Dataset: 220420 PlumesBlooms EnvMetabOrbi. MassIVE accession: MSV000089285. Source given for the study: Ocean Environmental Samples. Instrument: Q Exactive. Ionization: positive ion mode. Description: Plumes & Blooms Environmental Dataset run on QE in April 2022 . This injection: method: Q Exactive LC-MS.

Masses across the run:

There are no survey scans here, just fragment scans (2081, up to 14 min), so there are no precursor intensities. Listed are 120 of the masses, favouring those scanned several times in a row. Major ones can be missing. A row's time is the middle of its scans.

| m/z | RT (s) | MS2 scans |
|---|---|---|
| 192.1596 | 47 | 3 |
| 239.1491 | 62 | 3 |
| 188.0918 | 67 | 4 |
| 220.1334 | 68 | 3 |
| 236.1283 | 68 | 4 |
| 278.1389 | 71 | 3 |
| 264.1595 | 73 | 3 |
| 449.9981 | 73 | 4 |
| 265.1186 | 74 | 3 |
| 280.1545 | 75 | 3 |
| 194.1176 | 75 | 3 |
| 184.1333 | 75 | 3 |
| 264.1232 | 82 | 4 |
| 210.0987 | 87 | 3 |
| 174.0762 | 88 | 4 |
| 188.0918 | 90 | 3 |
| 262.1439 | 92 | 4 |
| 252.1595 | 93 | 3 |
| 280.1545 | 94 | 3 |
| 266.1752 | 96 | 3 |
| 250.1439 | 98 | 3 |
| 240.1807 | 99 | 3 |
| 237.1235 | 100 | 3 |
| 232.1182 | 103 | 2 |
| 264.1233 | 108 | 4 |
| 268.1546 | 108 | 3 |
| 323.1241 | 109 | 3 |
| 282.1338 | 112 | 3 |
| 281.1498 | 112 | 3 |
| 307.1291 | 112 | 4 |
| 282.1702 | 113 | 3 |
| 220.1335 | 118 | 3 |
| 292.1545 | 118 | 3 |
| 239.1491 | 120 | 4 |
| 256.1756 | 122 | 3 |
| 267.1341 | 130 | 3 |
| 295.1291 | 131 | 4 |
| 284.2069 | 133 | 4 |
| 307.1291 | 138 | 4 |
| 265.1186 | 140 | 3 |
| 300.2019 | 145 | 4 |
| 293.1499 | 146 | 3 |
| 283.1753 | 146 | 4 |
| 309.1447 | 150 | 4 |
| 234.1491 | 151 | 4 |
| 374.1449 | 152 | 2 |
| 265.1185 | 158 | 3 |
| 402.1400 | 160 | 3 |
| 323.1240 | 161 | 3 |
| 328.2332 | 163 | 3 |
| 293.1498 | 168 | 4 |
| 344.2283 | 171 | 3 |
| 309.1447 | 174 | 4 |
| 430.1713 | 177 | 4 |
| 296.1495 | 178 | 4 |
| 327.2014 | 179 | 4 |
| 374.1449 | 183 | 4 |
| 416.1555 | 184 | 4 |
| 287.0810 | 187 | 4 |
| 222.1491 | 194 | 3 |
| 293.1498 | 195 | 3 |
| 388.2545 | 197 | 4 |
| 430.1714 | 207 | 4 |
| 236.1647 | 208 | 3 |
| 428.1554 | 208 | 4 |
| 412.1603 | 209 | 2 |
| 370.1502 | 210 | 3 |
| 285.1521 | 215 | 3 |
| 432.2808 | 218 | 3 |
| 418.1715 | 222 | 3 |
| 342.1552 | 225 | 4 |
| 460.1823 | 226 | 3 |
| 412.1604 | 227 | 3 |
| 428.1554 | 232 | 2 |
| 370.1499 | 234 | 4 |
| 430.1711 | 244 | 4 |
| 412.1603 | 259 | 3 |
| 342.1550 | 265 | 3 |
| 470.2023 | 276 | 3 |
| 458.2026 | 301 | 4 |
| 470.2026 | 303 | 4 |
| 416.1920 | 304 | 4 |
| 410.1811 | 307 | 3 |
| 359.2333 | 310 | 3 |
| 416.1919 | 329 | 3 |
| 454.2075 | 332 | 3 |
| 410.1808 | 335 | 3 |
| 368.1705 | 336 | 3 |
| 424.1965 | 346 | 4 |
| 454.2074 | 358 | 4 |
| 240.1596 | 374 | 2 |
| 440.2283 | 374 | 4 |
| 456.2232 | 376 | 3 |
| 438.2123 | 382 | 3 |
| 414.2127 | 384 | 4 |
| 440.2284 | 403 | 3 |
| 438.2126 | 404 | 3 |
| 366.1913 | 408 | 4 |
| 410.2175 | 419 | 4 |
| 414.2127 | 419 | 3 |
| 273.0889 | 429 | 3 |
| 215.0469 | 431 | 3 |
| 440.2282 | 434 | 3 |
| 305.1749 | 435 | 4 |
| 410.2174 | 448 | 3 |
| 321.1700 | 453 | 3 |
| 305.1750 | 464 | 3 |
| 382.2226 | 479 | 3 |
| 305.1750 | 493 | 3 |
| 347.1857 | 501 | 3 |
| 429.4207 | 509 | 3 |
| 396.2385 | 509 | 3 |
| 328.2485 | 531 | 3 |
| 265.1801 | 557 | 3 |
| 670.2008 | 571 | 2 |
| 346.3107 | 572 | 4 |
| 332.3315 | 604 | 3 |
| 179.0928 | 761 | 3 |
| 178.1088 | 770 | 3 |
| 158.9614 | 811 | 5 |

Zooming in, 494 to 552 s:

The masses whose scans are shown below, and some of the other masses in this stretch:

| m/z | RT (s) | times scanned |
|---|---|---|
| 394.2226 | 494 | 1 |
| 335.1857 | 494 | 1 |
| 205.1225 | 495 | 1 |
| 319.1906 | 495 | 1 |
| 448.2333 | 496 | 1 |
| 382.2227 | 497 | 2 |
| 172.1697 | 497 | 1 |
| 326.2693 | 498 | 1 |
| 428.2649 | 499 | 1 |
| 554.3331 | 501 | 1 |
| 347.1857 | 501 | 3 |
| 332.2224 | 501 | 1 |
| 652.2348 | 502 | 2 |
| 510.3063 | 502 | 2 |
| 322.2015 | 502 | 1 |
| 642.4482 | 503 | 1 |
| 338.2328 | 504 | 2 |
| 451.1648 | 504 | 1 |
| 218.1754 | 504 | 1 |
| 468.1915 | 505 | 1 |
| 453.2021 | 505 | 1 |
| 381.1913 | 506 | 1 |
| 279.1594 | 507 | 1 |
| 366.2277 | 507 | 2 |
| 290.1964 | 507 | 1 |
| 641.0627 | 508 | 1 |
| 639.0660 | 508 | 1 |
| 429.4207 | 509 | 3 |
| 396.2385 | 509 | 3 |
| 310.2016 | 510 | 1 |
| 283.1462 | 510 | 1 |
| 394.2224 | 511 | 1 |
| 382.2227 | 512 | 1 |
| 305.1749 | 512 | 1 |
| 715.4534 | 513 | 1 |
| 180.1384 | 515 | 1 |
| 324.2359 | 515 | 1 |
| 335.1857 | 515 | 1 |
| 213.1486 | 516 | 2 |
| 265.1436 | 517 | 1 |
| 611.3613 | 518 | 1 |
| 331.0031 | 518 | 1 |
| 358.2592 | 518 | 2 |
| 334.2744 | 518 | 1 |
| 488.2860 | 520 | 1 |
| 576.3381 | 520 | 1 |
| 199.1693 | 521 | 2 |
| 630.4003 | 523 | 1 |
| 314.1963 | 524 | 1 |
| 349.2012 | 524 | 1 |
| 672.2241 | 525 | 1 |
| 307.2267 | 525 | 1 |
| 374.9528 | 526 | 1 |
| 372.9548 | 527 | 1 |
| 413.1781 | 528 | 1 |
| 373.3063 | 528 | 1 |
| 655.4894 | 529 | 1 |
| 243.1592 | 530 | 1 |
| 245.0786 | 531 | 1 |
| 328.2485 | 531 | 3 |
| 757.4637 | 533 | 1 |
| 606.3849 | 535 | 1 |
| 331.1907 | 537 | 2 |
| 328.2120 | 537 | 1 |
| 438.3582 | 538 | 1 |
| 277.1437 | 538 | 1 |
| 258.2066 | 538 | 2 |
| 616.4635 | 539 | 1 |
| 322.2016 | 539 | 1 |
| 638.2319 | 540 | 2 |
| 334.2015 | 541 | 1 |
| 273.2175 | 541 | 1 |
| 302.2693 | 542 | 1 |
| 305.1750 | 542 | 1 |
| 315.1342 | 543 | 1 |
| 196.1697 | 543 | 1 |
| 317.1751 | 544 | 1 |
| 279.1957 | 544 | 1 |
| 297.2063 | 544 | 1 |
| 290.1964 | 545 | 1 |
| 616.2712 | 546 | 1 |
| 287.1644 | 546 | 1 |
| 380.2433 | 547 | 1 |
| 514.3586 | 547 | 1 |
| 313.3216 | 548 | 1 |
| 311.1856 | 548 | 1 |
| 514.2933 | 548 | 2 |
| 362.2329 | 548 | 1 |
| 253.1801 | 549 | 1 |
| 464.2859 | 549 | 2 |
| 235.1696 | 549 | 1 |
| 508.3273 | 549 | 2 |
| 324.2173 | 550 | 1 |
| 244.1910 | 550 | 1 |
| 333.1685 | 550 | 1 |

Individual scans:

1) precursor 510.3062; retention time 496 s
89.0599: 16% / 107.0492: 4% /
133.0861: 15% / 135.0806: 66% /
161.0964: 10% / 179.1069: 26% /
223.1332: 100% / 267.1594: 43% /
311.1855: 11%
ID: Ion C27H44NO8+, likely [M+NH4]+ of C27H40O8; structure open. Confidence 0.98. Likely class: Benzene and substituted derivatives.
Ranked candidates for C27H40O8 [M+NH4]+:
- 0.25 CC(C)(c1ccc(OCCOCCOCCO)cc1)c1ccc(OCCOCCOCCO)cc1
- 0.08 CC(C)(c1ccc(OCCOCCO)cc1)c1ccc(OCCOCCOCCOCCO)cc1 (in silico)
- 0.04 CCC(c1ccc(OCCOCCOCCO)cc1)c1ccc(OCCOCCOCCO)cc1
- 0.63 something else
Peaks:
- 135.0806 C9H11O+
- 161.0964 C11H13O+
- 179.1069 C11H15O2+
- 223.1332 C13H19O3+
- 267.1594 C15H23O4+
- 311.1855 C17H27O5+

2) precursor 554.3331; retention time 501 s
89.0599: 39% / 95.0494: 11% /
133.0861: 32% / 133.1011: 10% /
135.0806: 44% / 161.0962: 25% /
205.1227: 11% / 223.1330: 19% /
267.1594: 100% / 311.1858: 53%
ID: Ion C29H48NO9+, likely [M+NH4]+ of C29H44O9; structure open. Confidence 0.93. Likely class: Benzene and substituted derivatives.
Ranked candidates for C29H44O9 [M+NH4]+:
- 0.16 CC(C)(c1ccc(OCCOCCOCCO)cc1)c1ccc(OCCOCCOCCOCCO)cc1 (in silico)
- 0.06 CC(C)(c1ccc(OCCOCCOCCO)cc1)c1ccc(OCCOCCOCCO)c(CCO)c1
- 0.78 something else
Peaks:
- 89.0599 C4H9O2+
- 95.0494 C6H7O+
- 133.0861 C6H13O3+
- 133.1011 C10H13+
- 135.0806 C9H11O+
- 161.0962 C11H13O+
- 205.1227 C13H17O2+
- 223.1330 C13H19O3+
- 267.1594 C15H23O4+
- 311.1858 C17H27O5+

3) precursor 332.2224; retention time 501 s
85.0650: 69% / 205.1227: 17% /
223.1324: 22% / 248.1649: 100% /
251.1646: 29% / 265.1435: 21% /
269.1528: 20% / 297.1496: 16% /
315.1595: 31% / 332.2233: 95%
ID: Ion formula C20H30NO3+; adduct and structure open. Confidence 0.98.
Peaks:
- 85.0650 C5H9O+
- 205.1227 C13H17O2+
- 223.1324 C13H19O3+
- 248.1649 C15H22NO2+ loss of C5H8O
- 251.1646 C15H23O3+ loss of C5H7N
- 332.2233 precursor

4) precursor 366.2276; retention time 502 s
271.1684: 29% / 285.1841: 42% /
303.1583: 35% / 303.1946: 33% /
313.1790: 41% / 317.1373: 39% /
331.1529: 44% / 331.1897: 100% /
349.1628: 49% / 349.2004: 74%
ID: Ion C20H32NO5+, likely [M+NH4]+ of C20H28O5; structure open.

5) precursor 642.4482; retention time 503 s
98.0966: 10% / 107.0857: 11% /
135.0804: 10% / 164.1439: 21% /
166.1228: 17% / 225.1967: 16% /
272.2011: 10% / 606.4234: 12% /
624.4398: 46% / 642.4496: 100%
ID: Ion formula probably C37H60N3O6+. Confidence 0.54.
Peaks:
- 98.0966 C6H12N+
- 107.0857 C8H11+
- 135.0804 C9H11O+
- 164.1439 C11H18N+
- 166.1228 C10H16NO+
- 225.1967 C13H25N2O+
- 272.2011 C18H26NO+
- 624.4398 C37H58N3O5+ loss of H2O
- 642.4496 precursor

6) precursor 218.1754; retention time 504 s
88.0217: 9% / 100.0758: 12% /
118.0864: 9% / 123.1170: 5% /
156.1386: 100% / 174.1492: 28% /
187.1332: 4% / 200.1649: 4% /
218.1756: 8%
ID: Ion formula C11H24NO3+; adduct and structure open. Confidence 1.00.
Peaks:
- 100.0758 C5H10NO+
- 118.0864 C5H12NO2+
- 123.1170 C9H15+
- 156.1386 C9H18NO+ loss of C2H6O2
- 174.1492 C9H20NO2+ loss of C2H4O
- 187.1332 C10H19O3+ loss of CH5N
- 200.1649 C11H22NO2+ loss of H2O
- 218.1756 precursor

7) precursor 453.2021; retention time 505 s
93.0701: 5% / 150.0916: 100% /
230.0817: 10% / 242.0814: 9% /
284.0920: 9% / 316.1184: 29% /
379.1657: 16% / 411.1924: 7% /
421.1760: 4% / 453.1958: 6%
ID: Ion C25H29N2O6+, likely [M+H]+ of C25H28N2O6; structure open. Confidence 0.71.
Peaks:
- 93.0701 C7H9+
- 150.0916 C9H12NO+
- 230.0817 C13H12NO3+
- 242.0814 C14H12NO3+
- 284.0920 C16H14NO4+
- 316.1184 C17H18NO5+
- 379.1657 C22H23N2O4+ loss of C3H6O2
- 411.1924 C23H27N2O5+ loss of C2H2O

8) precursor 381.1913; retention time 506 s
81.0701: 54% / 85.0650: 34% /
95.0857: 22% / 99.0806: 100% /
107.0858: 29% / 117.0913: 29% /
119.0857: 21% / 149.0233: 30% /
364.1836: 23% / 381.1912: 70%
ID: Ion formula C20H29O7+; adduct and structure open. Confidence 0.91.
Peaks:
- 81.0701 C6H9+
- 85.0650 C5H9O+
- 95.0857 C7H11+
- 99.0806 C6H11O+
- 107.0858 C8H11+
- 117.0913 C6H13O2+
- 119.0857 C9H11+
- 149.0233 C8H5O3+
- 381.1912 precursor

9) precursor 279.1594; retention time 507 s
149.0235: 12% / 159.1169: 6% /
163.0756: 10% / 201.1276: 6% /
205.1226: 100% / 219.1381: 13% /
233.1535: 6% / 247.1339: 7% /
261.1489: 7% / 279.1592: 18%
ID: Ion C16H23O4+, likely [M+H]+ of C16H22O4; structure open. Confidence 0.86.
Peaks:
- 149.0235 C8H5O3+
- 159.1169 C12H15+
- 163.0756 C10H11O2+
- 201.1276 C14H17O+ loss of C2H6O3
- 205.1226 C13H17O2+ loss of C3H6O2
- 219.1381 C14H19O2+ loss of C2H4O2
- 233.1535 C15H21O2+ loss of CH2O2
- 247.1339 C15H19O3+ loss of CH4O
- 261.1489 C16H21O3+ loss of H2O
- 279.1592 precursor

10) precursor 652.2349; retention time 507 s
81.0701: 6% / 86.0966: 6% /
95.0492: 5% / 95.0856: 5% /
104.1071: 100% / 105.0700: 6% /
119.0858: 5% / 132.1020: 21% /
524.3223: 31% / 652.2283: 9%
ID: Small ions: 132.1020 C6H14NO2+, 105.0700 C8H9+, 104.1071 C5H14NO+, 95.0492 C6H7O+, 86.0966 C5H12N+, 81.0701 C6H9+.

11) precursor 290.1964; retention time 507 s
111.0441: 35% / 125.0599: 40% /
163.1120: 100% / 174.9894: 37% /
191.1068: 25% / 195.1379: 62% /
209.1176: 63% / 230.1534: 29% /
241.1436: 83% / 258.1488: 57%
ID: Ion formula probably C14H28NO5+. Confidence 0.80.
Peaks:
- 111.0441 C6H7O2+
- 125.0599 C7H9O2+
- 163.1120 C11H15O+
- 191.1068 C12H15O2+
- 195.1379 C12H19O2+
- 209.1176 C12H17O3+
- 241.1436 C13H21O4+

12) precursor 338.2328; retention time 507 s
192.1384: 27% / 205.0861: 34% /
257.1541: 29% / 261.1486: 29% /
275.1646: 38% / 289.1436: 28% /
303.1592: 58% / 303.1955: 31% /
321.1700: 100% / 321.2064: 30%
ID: Ion formula C19H32NO4+; adduct and structure open. Confidence 0.97.
Peaks:
- 192.1384 C12H18NO+
- 257.1541 C17H21O2+
- 261.1486 C16H21O3+
- 275.1646 C17H23O3+
- 303.1955 C19H27O3+ loss of H2O + NH3
- 321.2064 C19H29O4+ loss of NH3

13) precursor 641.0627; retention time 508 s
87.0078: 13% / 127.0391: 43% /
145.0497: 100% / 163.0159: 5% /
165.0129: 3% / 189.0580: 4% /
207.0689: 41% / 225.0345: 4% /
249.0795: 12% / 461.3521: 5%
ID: Small ions: 145.0497 C6H9O4+, 127.0391 C6H7O3+, 87.0078 C3H3O3+.

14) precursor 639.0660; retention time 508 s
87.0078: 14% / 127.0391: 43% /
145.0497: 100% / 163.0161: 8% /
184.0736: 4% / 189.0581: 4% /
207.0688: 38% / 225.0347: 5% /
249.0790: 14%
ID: Small ions: 145.0497 C6H9O4+, 127.0391 C6H7O3+, 87.0078 C3H3O3+.

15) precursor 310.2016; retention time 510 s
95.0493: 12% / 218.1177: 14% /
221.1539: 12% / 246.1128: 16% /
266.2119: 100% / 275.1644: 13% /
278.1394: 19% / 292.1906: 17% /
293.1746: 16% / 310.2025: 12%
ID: Ion formula C17H28NO4+; adduct and structure open. Confidence 1.00.
Peaks:
- 95.0493 C6H7O+
- 221.1539 C14H21O2+ loss of C3H7NO2
- 266.2119 C16H28NO2+ loss of CO2
- 275.1644 C17H23O3+ loss of H2O + NH3
- 292.1906 C17H26NO3+ loss of H2O
- 293.1746 C17H25O4+ loss of NH3
- 310.2025 precursor

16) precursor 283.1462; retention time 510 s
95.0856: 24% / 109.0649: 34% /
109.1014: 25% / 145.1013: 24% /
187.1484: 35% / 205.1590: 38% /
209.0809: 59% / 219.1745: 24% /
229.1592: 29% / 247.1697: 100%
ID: Neutral losses: HCl to 247.1697. Small ions: 145.1013 C11H13+, 109.1014 C8H13+, 109.0649 C7H9O+, 95.0856 C7H11+.

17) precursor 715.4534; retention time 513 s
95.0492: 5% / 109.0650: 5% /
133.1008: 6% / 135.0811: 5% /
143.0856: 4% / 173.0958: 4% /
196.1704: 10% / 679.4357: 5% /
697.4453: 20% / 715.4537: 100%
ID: Small ions: 173.0958 C12H13O+, 143.0856 C11H11+, 109.0650 C7H9O+, 95.0492 C6H7O+.

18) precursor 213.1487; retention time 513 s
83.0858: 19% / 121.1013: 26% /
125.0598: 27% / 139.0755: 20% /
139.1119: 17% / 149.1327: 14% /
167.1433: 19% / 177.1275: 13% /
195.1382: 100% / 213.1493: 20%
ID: Ion C12H21O3+, likely [M+H]+ of C12H20O3; structure open. Confidence 0.95.
Peaks:
- 83.0858 C6H11+
- 121.1013 C9H13+ loss of C3H8O3
- 125.0598 C7H9O2+ loss of C5H12O
- 139.0755 C8H11O2+ loss of C4H10O
- 139.1119 C9H15O+ loss of C3H6O2
- 149.1327 C11H17+ loss of CH2O2 + H2O
- 167.1433 C11H19O+ loss of CH2O2
- 177.1275 C12H17O+ loss of 2 H2O
- 195.1382 C12H19O2+ loss of H2O
- 213.1493 precursor

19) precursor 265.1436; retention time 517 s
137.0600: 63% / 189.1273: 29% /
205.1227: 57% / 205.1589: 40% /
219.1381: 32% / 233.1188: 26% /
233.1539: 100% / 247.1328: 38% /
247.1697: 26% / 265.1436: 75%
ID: Ion formula C15H21O4+; adduct and structure open. Confidence 1.00.
Peaks:
- 137.0600 C8H9O2+
- 189.1273 C13H17O+ loss of C2H4O3
- 205.1227 C13H17O2+ loss of C2H4O2
- 219.1381 C14H19O2+ loss of CH2O2
- 247.1328 C15H19O3+ loss of H2O
- 265.1436 precursor

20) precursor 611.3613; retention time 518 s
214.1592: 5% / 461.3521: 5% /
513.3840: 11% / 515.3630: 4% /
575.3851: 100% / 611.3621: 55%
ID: Ranked ion formulas (unconfirmed): C36H52ClN2O4+ 0.09. Neutral losses: HCl to 575.3851, H3PO4 to 513.3840.

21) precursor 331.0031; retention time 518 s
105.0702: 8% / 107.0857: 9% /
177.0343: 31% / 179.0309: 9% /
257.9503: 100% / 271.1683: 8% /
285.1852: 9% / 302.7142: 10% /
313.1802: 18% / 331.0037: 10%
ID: Small ions: 107.0857 C8H11+, 105.0702 C8H9+.

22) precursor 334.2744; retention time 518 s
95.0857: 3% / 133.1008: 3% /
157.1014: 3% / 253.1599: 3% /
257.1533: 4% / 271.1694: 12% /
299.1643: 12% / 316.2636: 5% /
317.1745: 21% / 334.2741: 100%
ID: Ion formula probably C21H36NO2+.

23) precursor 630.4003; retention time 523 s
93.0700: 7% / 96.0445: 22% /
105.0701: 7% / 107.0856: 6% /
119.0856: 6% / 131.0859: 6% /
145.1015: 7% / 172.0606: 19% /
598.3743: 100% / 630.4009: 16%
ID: Ion formula probably C36H56NO8+. Confidence 0.88.
Peaks:
- 93.0700 C7H9+
- 96.0445 C5H6NO+
- 105.0701 C8H9+
- 107.0856 C8H11+
- 119.0856 C9H11+
- 131.0859 C10H11+
- 145.1015 C11H13+
- 172.0606 C7H10NO4+
- 598.3743 C35H52NO7+ loss of CH4O
- 630.4009 precursor

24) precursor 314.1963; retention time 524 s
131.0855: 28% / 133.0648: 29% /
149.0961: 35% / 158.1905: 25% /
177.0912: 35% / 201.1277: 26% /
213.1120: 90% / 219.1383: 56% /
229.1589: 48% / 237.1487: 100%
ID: Ion formula probably C16H28NO5+. Confidence 0.57.
Peaks:
- 131.0855 C10H11+
- 133.0648 C9H9O+
- 149.0961 C10H13O+
- 158.1905 C10H24N+
- 201.1277 C14H17O+
- 213.1120 C11H17O4+
- 219.1383 C14H19O2+
- 237.1487 C14H21O3+ loss of C2H7NO2

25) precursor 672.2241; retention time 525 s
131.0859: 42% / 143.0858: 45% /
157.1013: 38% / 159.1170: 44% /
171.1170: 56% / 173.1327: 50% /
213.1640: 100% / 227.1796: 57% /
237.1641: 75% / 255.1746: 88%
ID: Ranked ion formulas (unconfirmed): C40H34NO9+ 0.12. Small ions: 173.1327 C13H17+, 171.1170 C13H15+, 159.1170 C12H15+, 157.1013 C12H13+, 143.0858 C11H11+, 131.0859 C10H11+.

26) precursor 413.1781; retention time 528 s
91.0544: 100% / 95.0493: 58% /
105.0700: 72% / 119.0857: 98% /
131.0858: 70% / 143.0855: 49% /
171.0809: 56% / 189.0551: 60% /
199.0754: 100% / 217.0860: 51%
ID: Ranked ion formulas (unconfirmed): C24H29O4S+ 0.70; C18H30NaO9+ 0.09. If C24H29O4S+: fragments: 217.0860 C13H13O3+, 199.0754 C13H11O2+, 189.0551 C11H9O3+, 171.0809 C12H11O+, 143.0855 C11H11+, 131.0858 C10H11+, 119.0857 C9H11+, 105.0700 C8H9+, 95.0493 C6H7O+, 91.0544 C7H7+.

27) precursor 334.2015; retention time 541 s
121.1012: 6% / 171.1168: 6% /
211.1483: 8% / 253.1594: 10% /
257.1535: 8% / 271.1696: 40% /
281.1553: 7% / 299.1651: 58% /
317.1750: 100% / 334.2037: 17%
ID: Ion C19H28NO4+, likely [M+NH4]+ of C19H24O4; structure open. Confidence 0.98.
Peaks:
- 121.1012 C9H13+
- 171.1168 C13H15+
- 211.1483 C16H19+
- 253.1594 C18H21O+
- 257.1535 C17H21O2+ loss of C2H7NO2
- 271.1696 C18H23O2+ loss of CH5NO2
- 299.1651 C19H23O3+ loss of H2O + NH3
- 317.1750 C19H25O4+ loss of NH3
- 334.2037 precursor

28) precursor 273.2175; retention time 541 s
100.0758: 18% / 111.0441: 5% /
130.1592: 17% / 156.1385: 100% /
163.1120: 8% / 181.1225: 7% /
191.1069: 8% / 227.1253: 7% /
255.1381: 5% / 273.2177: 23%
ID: Ion C14H29N2O3+, likely [M+H]+ of C14H28N2O3; structure open. Confidence 0.89.
Peaks:
- 100.0758 C5H10NO+
- 111.0441 C6H7O2+
- 130.1592 C8H20N+
- 156.1385 C9H18NO+
- 163.1120 C11H15O+
- 181.1225 C11H17O2+
- 273.2177 precursor

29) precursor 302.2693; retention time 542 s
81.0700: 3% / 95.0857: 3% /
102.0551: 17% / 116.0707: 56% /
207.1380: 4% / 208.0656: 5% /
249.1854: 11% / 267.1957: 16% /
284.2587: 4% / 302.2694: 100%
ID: Likely CCCCCCCCCCCCCNC(C(=O)O)C(C)O or a close isomer (C17H35NO3, [M+H]+). This scan alone may not settle the call. Confidence 0.73.
Peaks:
- 81.0700 C6H9+
- 95.0857 C7H11+
- 102.0551 C4H8NO2+
- 116.0707 C5H10NO2+
- 284.2587 C17H34NO2+ loss of H2O
- 302.2694 precursor

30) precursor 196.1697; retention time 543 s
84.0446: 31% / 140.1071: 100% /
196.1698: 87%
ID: Ion C12H22NO+, likely [M+H]+ of C12H21NO; structure open. Confidence 0.74.
Peaks:
- 84.0446 C4H6NO+
- 140.1071 C8H14NO+ loss of C4H8
- 196.1698 precursor

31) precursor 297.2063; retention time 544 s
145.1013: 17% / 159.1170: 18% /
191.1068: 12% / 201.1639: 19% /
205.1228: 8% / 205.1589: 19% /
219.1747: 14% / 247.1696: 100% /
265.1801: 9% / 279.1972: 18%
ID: Ion formula C17H29O4+; adduct and structure open. Confidence 1.00.
Peaks:
- 145.1013 C11H13+
- 159.1170 C12H15+
- 201.1639 C15H21+
- 205.1589 C14H21O+ loss of C3H8O3
- 219.1747 C15H23O+ loss of C2H6O3
- 247.1696 C16H23O2+
- 265.1801 C16H25O3+ loss of CH4O

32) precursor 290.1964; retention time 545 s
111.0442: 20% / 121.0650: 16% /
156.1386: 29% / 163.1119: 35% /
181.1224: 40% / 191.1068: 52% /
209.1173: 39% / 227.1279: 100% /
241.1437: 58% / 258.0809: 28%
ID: Ion formula C14H28NO5+; adduct and structure open. Confidence 1.00.
Peaks:
- 111.0442 C6H7O2+
- 121.0650 C8H9O+
- 156.1386 C9H18NO+
- 163.1119 C11H15O+
- 181.1224 C11H17O2+
- 191.1068 C12H15O2+
- 209.1173 C12H17O3+
- 227.1279 C12H19O4+
- 241.1437 C13H21O4+

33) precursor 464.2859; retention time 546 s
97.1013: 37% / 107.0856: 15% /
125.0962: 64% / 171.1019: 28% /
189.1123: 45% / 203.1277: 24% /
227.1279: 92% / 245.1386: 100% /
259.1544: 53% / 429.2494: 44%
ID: Ion C22H42NO9+, likely [M+NH4]+ of C22H38O9; structure open. Confidence 1.00.
Ranked candidates for C22H38O9 [M+NH4]+:
- 0.05 COC(=O)CCCCCCCC(=O)OCC(O)COC(=O)CCCCCCCC(=O)O (in silico)
- 0.04 COC(=O)CCCCCCCC(=O)OC(CO)COC(=O)CCCCCCCC(=O)O (in silico)
- 0.04 COC(=O)CCCCCCCC(=O)OCC(CO)OC(=O)CCCCCCCC(=O)O (in silico)
- 0.87 something else
Peaks:
- 97.1013 C7H13+
- 107.0856 C8H11+
- 125.0962 C8H13O+
- 171.1019 C9H15O3+
- 189.1123 C9H17O4+
- 203.1277 C10H19O4+
- 227.1279 C12H19O4+
- 245.1386 C12H21O5+
- 259.1544 C13H23O5+
- 429.2494 C22H37O8+ loss of H2O + NH3

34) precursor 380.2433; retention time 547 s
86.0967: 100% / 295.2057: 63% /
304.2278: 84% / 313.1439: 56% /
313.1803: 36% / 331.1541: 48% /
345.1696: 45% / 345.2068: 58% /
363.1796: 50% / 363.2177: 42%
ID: Ion formula C21H34NO5+; adduct and structure open. Confidence 0.97.
Peaks:
- 304.2278 C19H30NO2+ loss of C2H4O3
- 313.1803 C20H25O3+
- 345.2068 C21H29O4+ loss of H2O + NH3
- 363.2177 C21H31O5+ loss of NH3

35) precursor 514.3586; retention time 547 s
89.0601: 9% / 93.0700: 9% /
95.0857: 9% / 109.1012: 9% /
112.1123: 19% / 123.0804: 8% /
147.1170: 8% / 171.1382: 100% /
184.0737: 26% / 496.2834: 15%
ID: Ion formula probably C24H52NO10+. This spectrum alone may not be enough to confirm it. Confidence 0.59.
Peaks:
- 89.0601 C4H9O2+
- 93.0700 C7H9+
- 95.0857 C7H11+
- 109.1012 C8H13+
- 123.0804 C8H11O+
- 147.1170 C11H15+
- 171.1382 C10H19O2+

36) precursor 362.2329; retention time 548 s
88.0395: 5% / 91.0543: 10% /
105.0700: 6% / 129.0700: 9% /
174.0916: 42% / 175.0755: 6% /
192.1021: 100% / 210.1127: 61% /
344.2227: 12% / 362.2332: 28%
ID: Ion formula C21H32NO4+; adduct and structure open. Confidence 0.99.
Peaks:
- 88.0395 C3H6NO2+
- 91.0543 C7H7+
- 105.0700 C8H9+
- 129.0700 C10H9+
- 174.0916 C11H12NO+
- 175.0755 C11H11O2+
- 192.1021 C11H14NO2+
- 210.1127 C11H16NO3+
- 344.2227 C21H30NO3+ loss of H2O
- 362.2332 precursor

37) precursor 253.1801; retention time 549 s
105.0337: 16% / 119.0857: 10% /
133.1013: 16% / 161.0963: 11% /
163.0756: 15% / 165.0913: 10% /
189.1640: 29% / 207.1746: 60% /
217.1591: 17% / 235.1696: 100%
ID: Ion C15H25O3+, likely [M+H]+ of C15H24O3; structure open. Confidence 0.91.
Peaks:
- 105.0337 C7H5O+
- 119.0857 C9H11+
- 133.1013 C10H13+
- 165.0913 C10H13O2+ loss of C5H12O
- 189.1640 C14H21+ loss of CH2O2 + H2O
- 207.1746 C14H23O+ loss of CH2O2
- 217.1591 C15H21O+ loss of 2 H2O
- 235.1696 C15H23O2+ loss of H2O

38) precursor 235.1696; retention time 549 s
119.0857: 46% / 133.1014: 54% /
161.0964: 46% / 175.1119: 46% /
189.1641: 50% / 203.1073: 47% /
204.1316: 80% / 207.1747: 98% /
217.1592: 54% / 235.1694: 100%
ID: Elutes with scan 37, and the two masses fit one molecule, C15H24O3, as [M+H]+ there and [M+H-H2O]+ here. The ion is then C15H23O2+.
Peaks:
- 119.0857 C9H11+
- 133.1014 C10H13+
- 161.0964 C11H13O+ loss of C4H10O
- 175.1119 C12H15O+ loss of C3H8O
- 189.1641 C14H21+ loss of CH2O2
- 207.1747 C14H23O+ loss of CO
- 217.1592 C15H21O+ loss of H2O
- 235.1694 precursor

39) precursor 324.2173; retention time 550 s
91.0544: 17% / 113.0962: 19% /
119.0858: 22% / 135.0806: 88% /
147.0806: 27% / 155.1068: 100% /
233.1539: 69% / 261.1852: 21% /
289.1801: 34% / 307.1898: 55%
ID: Ion C18H30NO4+, likely [M+NH4]+ of C18H26O4; structure open. Confidence 0.97.
Peaks:
- 91.0544 C7H7+
- 113.0962 C7H13O+
- 119.0858 C9H11+
- 135.0806 C9H11O+
- 147.0806 C10H11O+
- 155.1068 C9H15O2+
- 233.1539 C15H21O2+ loss of C3H9NO2
- 261.1852 C17H25O2+ loss of CH5NO2
- 289.1801 C18H25O3+ loss of H2O + NH3

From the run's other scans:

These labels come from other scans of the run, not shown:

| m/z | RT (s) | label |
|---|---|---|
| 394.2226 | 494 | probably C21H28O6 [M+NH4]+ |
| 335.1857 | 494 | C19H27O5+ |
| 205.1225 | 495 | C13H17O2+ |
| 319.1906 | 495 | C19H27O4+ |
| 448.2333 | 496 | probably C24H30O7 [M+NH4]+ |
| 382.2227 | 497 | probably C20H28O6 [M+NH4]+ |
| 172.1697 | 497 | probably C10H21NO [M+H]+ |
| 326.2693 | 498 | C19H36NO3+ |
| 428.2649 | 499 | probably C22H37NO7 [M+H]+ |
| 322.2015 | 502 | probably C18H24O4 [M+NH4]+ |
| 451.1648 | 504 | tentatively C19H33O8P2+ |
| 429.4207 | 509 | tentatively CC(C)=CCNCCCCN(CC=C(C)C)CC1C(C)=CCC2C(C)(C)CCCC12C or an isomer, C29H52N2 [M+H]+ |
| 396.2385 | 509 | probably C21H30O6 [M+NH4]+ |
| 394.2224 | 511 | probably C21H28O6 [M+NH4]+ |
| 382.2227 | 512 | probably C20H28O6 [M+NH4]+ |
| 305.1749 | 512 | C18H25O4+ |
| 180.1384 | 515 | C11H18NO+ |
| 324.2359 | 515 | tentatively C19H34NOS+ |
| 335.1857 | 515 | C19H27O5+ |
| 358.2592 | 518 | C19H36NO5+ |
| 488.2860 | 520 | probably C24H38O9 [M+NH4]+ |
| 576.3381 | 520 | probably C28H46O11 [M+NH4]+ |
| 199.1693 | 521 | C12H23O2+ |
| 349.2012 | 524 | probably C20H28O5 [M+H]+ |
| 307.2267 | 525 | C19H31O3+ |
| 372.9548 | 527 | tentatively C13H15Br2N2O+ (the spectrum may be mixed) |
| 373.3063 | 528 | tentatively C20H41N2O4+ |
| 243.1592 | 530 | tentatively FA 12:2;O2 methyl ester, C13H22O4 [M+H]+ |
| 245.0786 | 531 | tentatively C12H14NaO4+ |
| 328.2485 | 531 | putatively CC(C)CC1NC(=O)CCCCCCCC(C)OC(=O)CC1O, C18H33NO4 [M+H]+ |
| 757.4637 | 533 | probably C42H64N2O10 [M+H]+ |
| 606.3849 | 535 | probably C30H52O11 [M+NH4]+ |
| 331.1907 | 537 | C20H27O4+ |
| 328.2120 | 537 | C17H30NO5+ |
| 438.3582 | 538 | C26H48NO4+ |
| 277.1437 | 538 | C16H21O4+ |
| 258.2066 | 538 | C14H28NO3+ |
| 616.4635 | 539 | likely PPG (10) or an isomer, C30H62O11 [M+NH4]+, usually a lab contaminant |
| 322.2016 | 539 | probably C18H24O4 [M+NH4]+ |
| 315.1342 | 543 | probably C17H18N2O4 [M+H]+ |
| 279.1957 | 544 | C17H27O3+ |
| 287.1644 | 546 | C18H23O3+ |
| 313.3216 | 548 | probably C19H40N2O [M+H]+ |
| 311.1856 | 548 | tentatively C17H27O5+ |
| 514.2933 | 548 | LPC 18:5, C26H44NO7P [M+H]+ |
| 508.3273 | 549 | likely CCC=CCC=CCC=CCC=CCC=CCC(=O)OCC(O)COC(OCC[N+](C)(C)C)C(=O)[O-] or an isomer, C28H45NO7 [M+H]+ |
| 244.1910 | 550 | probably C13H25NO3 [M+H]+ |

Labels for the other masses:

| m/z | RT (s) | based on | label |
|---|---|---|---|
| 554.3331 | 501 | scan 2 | probably C29H44O9 [M+NH4]+, in a PEG-type series, so probably a contaminant |
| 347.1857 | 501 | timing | probably [M+H-H2O]+ of the molecule that gives 382.2227 (C20H28O6) |
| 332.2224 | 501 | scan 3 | C20H30NO3+ |
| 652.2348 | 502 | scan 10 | unassigned |
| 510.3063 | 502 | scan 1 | probably C27H40O8 [M+NH4]+, in a PEG-type series, so probably a contaminant |
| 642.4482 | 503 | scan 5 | tentatively C37H60N3O6+ |
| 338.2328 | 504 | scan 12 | C19H32NO4+ |
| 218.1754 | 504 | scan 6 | C11H24NO3+ |
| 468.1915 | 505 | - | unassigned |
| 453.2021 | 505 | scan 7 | probably C25H28N2O6 [M+H]+ |
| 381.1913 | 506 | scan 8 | C20H29O7+ |
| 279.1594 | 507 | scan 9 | probably C16H22O4 [M+H]+ |
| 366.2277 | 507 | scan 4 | probably C20H28O5 [M+NH4]+ |
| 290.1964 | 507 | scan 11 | tentatively C14H28NO5+ |
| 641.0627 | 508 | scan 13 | unassigned |
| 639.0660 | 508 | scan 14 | unassigned |
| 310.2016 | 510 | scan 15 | C17H28NO4+ |
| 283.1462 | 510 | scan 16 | unassigned |
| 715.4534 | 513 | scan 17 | unassigned |
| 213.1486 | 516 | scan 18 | probably C12H20O3 [M+H]+ |
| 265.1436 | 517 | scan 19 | C15H21O4+ |
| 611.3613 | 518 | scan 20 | unassigned |
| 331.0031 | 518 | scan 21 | unassigned |
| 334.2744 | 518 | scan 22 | tentatively C21H36NO2+ |
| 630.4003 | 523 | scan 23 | tentatively C36H56NO8+ |
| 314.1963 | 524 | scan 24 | tentatively C16H28NO5+ |
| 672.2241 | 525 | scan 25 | unassigned |
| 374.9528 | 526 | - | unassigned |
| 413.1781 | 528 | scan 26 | unassigned |
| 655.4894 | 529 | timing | probably [2M+H]+ of the molecule that gives 328.2485 (putatively CC(C)CC1NC(=O)CCCCCCCC(C)OC(=O)CC1O) |
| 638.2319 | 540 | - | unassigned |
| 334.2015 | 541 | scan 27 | probably C19H24O4 [M+NH4]+ |
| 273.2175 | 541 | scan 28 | probably C14H28N2O3 [M+H]+ |
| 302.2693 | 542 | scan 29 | likely CCCCCCCCCCCCCNC(C(=O)O)C(C)O or an isomer, C17H35NO3 [M+H]+ |
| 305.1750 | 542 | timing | probably [M+H]+ of the molecule that gives 322.2016 (C18H24O4) |
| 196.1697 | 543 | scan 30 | probably C12H21NO [M+H]+ |
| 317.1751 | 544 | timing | probably [M+H]+ of the molecule that gives 334.2015 (C19H24O4) |
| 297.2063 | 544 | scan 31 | C17H29O4+ |
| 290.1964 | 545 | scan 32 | C14H28NO5+ |
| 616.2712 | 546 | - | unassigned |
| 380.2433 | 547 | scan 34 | C21H34NO5+ |
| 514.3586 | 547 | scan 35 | tentatively C24H52NO10+ |
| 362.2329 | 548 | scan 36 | C21H32NO4+ |
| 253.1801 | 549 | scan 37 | probably C15H24O3 [M+H]+ |
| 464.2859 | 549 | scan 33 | probably C22H38O9 [M+NH4]+ |
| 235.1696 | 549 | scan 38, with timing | probably [M+H-H2O]+ of the molecule that gives 253.1801 (C15H24O3) |
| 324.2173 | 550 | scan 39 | probably C18H26O4 [M+NH4]+ |
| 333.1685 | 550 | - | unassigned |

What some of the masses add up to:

- At 497 s, 2 masses probably come from one molecule, C20H28O6: 382.2227 [M+NH4]+ and 347.1857 [M+H-H2O]+.
- At 531 s, 2 masses probably come from one molecule, putatively CC(C)CC1NC(=O)CCCCCCCC(C)OC(=O)CC1O (C18H33NO4): 328.2485 [M+H]+ and 655.4894 [2M+H]+.
- At 539 s, 2 masses probably come from one molecule, C18H24O4: 322.2016 [M+NH4]+ and 305.1750 [M+H]+.
- At 541 s, 2 masses probably come from one molecule, C19H24O4: 334.2015 [M+NH4]+ and 317.1751 [M+H]+.
- At 549 s, 2 masses probably come from one molecule, C15H24O3: 253.1801 [M+H]+ and 235.1696 [M+H-H2O]+.